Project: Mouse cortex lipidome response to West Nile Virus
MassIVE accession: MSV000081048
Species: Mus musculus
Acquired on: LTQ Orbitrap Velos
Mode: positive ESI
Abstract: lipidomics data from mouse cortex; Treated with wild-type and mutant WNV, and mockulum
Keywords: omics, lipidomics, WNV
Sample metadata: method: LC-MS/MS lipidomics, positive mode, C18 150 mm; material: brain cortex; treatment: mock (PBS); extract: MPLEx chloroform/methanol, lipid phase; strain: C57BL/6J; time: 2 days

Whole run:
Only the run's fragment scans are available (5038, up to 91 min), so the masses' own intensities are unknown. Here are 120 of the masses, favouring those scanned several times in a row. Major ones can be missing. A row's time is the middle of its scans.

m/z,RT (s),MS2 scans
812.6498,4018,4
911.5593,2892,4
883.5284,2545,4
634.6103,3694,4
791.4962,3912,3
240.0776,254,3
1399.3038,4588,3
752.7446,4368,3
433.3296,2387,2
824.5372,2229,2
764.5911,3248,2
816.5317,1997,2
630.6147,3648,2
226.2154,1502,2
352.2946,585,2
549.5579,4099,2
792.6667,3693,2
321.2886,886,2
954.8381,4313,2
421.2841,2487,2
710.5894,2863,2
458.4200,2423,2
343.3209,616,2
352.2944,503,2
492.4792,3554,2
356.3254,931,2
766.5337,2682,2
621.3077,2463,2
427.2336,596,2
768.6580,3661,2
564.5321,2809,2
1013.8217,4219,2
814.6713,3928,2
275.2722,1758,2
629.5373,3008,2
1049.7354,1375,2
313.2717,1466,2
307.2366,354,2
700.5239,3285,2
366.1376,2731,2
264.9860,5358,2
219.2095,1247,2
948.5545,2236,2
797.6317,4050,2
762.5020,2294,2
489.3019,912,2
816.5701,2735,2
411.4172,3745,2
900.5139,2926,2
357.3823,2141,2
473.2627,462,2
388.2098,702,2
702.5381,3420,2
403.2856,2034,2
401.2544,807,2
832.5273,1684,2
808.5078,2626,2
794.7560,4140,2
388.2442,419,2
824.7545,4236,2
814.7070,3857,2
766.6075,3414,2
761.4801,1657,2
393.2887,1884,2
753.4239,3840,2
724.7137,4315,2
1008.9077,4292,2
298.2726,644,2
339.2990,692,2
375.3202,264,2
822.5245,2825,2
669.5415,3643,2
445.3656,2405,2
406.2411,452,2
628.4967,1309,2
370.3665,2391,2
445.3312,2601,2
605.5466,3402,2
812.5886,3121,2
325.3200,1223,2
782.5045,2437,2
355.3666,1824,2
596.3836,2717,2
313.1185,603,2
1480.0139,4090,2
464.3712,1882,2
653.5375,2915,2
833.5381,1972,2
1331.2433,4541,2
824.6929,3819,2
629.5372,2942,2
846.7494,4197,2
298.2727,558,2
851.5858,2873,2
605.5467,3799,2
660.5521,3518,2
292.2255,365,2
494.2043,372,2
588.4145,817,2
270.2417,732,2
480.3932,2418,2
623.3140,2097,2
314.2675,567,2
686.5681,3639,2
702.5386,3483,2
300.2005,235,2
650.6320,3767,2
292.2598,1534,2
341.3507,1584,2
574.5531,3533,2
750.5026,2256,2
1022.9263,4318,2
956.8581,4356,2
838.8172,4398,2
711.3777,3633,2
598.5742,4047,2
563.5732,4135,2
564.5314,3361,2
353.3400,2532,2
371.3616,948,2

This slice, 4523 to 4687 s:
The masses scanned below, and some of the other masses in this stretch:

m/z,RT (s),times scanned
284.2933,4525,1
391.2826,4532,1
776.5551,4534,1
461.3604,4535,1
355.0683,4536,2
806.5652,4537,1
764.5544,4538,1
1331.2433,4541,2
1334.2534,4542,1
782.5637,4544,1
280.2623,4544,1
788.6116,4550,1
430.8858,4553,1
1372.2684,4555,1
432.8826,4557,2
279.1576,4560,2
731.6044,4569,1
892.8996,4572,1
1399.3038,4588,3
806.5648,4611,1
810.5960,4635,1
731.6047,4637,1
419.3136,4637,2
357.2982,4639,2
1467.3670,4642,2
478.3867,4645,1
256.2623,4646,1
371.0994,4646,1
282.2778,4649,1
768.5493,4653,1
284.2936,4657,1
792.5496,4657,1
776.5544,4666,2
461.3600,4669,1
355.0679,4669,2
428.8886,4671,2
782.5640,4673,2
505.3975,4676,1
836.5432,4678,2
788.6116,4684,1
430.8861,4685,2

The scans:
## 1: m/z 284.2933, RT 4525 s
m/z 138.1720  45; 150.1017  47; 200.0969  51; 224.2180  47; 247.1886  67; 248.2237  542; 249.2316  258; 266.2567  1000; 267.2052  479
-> The ion is C18H38NO+. A better scan would help confirm this. Some main peaks are unassigned, so the spectrum may be mixed.

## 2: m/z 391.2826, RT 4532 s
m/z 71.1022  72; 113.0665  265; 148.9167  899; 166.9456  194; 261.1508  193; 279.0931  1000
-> Best ion formula, uncertain: C24H39O4+. A better scan would help confirm this. Some main peaks are unassigned, so the spectrum may be mixed.

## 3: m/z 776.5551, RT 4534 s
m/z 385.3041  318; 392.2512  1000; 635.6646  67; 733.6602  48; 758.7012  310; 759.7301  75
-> Best ion formula, uncertain: C45H79NO7P+.

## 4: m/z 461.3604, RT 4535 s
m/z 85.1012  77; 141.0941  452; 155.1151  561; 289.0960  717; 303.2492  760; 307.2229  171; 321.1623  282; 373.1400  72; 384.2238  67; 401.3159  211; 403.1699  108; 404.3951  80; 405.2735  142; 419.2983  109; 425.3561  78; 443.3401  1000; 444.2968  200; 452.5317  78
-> Best ion formula, uncertain: C29H49O4+. A better scan would help confirm this. Some main peaks are unassigned, so the spectrum may be mixed.

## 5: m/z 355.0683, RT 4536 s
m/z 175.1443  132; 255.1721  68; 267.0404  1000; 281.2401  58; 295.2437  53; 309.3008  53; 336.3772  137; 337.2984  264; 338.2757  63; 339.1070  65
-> Likely siloxane background ion. A better scan would help confirm this. Estimated probability 0.93.

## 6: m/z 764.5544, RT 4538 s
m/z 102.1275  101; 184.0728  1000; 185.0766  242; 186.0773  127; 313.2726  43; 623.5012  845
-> Level 3: PC O-36:6 | C44H78NO7P | [M+H]+.
Assigned peaks: 102.1275 C6H16N+; 184.0728 C5H15NO4P+; 313.2726 C19H37O3+

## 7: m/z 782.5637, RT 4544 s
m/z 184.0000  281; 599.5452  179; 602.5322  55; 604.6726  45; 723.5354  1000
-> Best ion formula, uncertain: C42H82NNaO8P+. A better scan would help confirm this.

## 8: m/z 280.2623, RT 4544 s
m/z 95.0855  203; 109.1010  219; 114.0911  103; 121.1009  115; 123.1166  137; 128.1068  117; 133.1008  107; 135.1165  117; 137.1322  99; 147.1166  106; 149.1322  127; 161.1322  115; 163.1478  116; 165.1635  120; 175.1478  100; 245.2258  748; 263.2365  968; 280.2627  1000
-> Probably FA 18:2 amide, C18H33NO, as [M+H]+. Estimated probability 0.77.
Assigned peaks: 95.0855 C7H11+; 109.1010 C8H13+; 114.0911 C6H12NO+; 121.1009 C9H13+; 123.1166 C9H15+; 128.1068 C7H14NO+; 133.1008 C10H13+; 135.1165 C10H15+; 137.1322 C10H17+; 147.1166 C11H15+; 149.1322 C11H17+; 163.1478 C12H19+; 165.1635 C12H21+; 245.2258 C18H29+; 263.2365 C18H31O+; 280.2627 precursor

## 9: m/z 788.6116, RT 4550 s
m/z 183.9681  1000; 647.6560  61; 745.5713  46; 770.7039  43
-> Best ion formula, uncertain: C44H87NO8P+. Some main peaks are unassigned, so the spectrum may be mixed.

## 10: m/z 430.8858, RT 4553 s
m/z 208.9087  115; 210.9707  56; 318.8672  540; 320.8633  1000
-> Likely inorganic or metal-containing ion. A better scan would help confirm this. Estimated probability 0.78.

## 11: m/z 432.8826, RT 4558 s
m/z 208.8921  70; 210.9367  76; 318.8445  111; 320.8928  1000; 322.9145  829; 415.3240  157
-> Likely inorganic or metal-containing ion. Estimated probability 0.80.

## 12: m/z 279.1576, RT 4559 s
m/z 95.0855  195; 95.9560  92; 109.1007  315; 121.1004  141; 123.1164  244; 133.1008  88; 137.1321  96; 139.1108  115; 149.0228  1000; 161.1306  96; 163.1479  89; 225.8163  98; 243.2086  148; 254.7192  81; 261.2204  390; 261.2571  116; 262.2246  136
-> Likely formula C16H22O4 ([M+H]+, ion C16H23O4+). Estimated probability 0.93. Likely class: Benzene and substituted derivatives.
Chance of each structure for C16H22O4 [M+H]+: Dibutyl phthalate, CCCCOC(=O)c1ccccc1C(=O)OCCCC, p=20%; Diisobutyl phthalate, CC(C)COC(=O)c1ccccc1C(=O)OCC(C)C, p=11%; MEHP, CCCCC(CC)COC(=O)c1ccccc1C(=O)O, p=6%; Octyl hydrogen phthalate, CCCCCCCCOC(=O)c1ccccc1C(=O)O, p=4%; something else, p=59%
Assigned peaks: 95.0855 C7H11+; 109.1007 C8H13+; 121.1004 C9H13+; 123.1164 C9H15+; 133.1008 C10H13+; 137.1321 C10H17+; 139.1108 C9H15O+; 149.0228 C8H5O3+; 163.1479 C12H19+

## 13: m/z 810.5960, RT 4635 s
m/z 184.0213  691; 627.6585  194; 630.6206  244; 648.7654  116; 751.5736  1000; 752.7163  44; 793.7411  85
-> Best ion formula, uncertain: C46H85NO8P+.

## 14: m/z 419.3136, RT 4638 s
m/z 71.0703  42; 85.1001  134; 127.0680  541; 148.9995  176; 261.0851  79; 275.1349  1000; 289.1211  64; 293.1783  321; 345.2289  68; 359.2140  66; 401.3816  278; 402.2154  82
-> The ion is C26H43O4+. A better scan would help confirm this. Some main peaks are unassigned, so the spectrum may be mixed.

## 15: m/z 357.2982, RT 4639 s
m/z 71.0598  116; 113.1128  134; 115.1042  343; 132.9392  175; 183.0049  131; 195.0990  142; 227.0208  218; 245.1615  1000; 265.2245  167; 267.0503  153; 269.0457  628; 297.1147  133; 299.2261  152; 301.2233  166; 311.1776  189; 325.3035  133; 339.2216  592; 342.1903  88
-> Best ion formula, uncertain: C21H41O4+. A better scan would help confirm this. Some main peaks are unassigned, so the spectrum may be mixed.

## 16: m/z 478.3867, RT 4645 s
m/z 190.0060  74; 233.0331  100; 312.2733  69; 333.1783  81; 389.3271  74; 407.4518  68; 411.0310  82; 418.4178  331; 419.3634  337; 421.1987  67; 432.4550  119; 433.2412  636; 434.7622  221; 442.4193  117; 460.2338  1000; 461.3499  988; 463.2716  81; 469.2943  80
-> Best ion formula, uncertain: C29H52NO4+.

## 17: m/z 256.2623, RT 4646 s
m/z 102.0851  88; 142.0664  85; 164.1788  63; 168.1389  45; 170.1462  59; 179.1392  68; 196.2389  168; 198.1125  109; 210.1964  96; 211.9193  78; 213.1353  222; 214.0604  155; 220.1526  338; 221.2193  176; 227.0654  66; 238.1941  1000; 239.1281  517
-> Best ion formula, uncertain: C16H34NO+. Some main peaks are unassigned, so the spectrum may be mixed.

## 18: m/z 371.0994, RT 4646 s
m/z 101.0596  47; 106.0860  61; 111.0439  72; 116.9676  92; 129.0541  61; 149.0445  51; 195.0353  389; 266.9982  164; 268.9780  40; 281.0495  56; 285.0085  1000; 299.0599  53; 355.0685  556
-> Likely siloxane background ion. Estimated probability 0.95.

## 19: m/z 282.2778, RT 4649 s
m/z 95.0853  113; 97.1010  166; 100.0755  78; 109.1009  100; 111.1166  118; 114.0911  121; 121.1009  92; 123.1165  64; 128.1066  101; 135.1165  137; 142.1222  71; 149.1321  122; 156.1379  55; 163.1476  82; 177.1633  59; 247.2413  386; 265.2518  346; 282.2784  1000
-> A weak lead: FA 18:1 amide, C18H35NO, [M+H]+. Estimated probability 0.53.
Assigned peaks: 95.0853 C7H11+; 97.1010 C7H13+; 100.0755 C5H10NO+; 109.1009 C8H13+; 111.1166 C8H15+; 114.0911 C6H12NO+; 121.1009 C9H13+; 123.1165 C9H15+; 128.1066 C7H14NO+; 135.1165 C10H15+; 142.1222 C8H16NO+; 149.1321 C11H17+; 156.1379 C9H18NO+; 247.2413 C18H31+; 265.2518 C18H33O+; 282.2784 precursor

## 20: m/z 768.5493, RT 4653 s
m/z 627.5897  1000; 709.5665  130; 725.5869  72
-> Best ion formula, uncertain: C43H79NO8P+. A better scan would help confirm this.

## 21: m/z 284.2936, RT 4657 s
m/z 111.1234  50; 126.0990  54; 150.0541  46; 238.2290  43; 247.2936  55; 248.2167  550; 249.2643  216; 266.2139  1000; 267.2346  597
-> Best ion formula, uncertain: C18H38NO+. Some main peaks are unassigned, so the spectrum may be mixed.

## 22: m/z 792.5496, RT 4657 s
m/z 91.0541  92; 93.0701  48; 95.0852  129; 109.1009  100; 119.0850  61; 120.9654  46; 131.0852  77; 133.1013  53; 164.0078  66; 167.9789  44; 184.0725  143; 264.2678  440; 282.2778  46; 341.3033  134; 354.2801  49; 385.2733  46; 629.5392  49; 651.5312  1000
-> The ion is C45H79NO8P+.

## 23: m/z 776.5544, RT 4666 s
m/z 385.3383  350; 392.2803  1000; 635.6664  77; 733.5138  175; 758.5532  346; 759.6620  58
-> A weak lead: PE 40:5, C45H80NO8P, [M+H-H2O]+. A better scan would help confirm this. Estimated probability 0.69.
Assigned peaks: 392.2803 C23H38NO4+; 733.5138 C43H74O7P+

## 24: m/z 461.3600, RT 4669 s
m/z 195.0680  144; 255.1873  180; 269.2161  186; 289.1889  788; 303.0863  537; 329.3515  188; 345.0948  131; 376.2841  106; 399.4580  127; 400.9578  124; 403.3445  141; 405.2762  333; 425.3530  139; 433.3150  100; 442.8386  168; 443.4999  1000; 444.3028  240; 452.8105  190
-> Best ion formula, uncertain: C29H49O4+. A better scan would help confirm this. Some main peaks are unassigned, so the spectrum may be mixed.

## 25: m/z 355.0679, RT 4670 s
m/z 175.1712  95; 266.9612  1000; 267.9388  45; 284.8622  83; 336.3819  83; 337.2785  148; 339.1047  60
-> Likely siloxane background ion. A better scan would help confirm this. Estimated probability 0.93.

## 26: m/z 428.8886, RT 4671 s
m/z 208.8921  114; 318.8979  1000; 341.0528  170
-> Likely inorganic or metal-containing ion. Estimated probability 0.80.

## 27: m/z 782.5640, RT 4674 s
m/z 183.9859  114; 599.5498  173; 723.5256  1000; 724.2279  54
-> Best ion formula, uncertain: C42H82NNaO8P+. Estimated probability 0.62.
Assigned peaks: 599.5498 C37H76O3P+; 723.5256 C40H77NaO7P+

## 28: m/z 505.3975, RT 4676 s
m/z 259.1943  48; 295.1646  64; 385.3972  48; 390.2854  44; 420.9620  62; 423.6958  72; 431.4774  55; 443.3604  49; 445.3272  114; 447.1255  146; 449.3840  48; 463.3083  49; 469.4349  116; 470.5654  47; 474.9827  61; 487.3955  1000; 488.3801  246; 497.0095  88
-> Best ion formula, uncertain: C30H53N2O4+. Some main peaks are unassigned, so the spectrum may be mixed.

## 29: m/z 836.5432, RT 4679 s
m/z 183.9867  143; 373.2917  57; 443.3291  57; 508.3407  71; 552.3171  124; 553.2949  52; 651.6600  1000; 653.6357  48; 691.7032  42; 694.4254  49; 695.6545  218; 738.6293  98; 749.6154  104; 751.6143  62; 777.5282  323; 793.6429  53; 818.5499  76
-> Best ion formula, uncertain: C46H79NO10P+. A better scan would help confirm this.

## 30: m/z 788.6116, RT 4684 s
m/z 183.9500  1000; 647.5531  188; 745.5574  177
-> Best ion formula, uncertain: C44H87NO8P+.

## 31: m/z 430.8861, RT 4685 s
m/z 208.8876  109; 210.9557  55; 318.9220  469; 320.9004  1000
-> Likely inorganic or metal-containing ion. A better scan would help confirm this. Estimated probability 0.78.

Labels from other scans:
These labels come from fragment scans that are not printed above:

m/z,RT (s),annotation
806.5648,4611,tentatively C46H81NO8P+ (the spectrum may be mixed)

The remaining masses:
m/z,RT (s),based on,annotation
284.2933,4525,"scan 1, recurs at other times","probably C18H38NO+ (the spectrum may be mixed) (perhaps background, or a peak's tail)"
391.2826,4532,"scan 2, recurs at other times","tentatively C24H39O4+ (the spectrum may be mixed) (perhaps background, or a peak's tail)"
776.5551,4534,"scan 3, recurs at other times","tentatively C45H79NO7P+ (perhaps background, or a peak's tail)"
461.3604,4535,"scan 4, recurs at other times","tentatively C29H49O4+ (the spectrum may be mixed) (perhaps background, or a peak's tail)"
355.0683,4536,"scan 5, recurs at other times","probably a siloxane background ion (perhaps background, or a peak's tail)"
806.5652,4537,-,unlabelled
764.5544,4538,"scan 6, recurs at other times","PC O-36:6, C44H78NO7P [M+H]+ (perhaps background, or a peak's tail)"
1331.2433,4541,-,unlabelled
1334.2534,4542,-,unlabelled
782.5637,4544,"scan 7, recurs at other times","tentatively C42H82NNaO8P+ (perhaps background, or a peak's tail)"
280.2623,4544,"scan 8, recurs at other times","likely FA 18:2 amide, C18H33NO [M+H]+ (perhaps background, or a peak's tail)"
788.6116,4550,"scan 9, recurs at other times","tentatively C44H87NO8P+ (the spectrum may be mixed) (perhaps background, or a peak's tail)"
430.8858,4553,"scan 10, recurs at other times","probably an inorganic or metal-containing ion (perhaps background, or a peak's tail)"
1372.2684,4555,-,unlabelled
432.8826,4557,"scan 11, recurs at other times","probably an inorganic or metal-containing ion (perhaps background, or a peak's tail)"
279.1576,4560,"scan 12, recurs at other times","probably C16H22O4 [M+H]+ (perhaps background, or a peak's tail)"
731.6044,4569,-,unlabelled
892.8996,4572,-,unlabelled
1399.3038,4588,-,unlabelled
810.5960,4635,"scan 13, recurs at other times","tentatively C46H85NO8P+ (perhaps background, or a peak's tail)"
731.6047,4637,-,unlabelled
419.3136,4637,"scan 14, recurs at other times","probably C26H43O4+ (the spectrum may be mixed) (perhaps background, or a peak's tail)"
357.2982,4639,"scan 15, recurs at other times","tentatively C21H41O4+ (the spectrum may be mixed) (perhaps background, or a peak's tail)"
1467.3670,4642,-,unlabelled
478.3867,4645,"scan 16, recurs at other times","tentatively C29H52NO4+ (perhaps background, or a peak's tail)"
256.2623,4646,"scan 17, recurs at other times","tentatively C16H34NO+ (the spectrum may be mixed) (perhaps background, or a peak's tail)"
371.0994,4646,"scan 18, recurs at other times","probably a siloxane background ion (perhaps background, or a peak's tail)"
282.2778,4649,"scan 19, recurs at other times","tentatively FA 18:1 amide, C18H35NO [M+H]+, usually a lab contaminant (perhaps background, or a peak's tail)"
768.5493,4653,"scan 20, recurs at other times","tentatively C43H79NO8P+ (perhaps background, or a peak's tail)"
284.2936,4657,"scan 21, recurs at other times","tentatively C18H38NO+ (the spectrum may be mixed) (perhaps background, or a peak's tail)"
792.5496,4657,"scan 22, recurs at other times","probably C45H79NO8P+ (perhaps background, or a peak's tail)"
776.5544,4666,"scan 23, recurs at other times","tentatively PE 40:5, C45H80NO8P [M+H-H2O]+ (perhaps background, or a peak's tail)"
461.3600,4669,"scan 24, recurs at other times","tentatively C29H49O4+ (the spectrum may be mixed) (perhaps background, or a peak's tail)"
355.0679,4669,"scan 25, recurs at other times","probably a siloxane background ion (perhaps background, or a peak's tail)"
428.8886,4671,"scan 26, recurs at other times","probably an inorganic or metal-containing ion (perhaps background, or a peak's tail)"
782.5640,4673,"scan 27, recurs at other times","tentatively C42H82NNaO8P+ (perhaps background, or a peak's tail)"
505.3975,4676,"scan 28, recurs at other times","tentatively C30H53N2O4+ (the spectrum may be mixed) (perhaps background, or a peak's tail)"
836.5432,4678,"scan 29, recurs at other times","tentatively C46H79NO10P+ (perhaps background, or a peak's tail)"
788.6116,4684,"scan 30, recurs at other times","tentatively C44H87NO8P+ (perhaps background, or a peak's tail)"
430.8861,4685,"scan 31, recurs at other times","probably an inorganic or metal-containing ion (perhaps background, or a peak's tail)"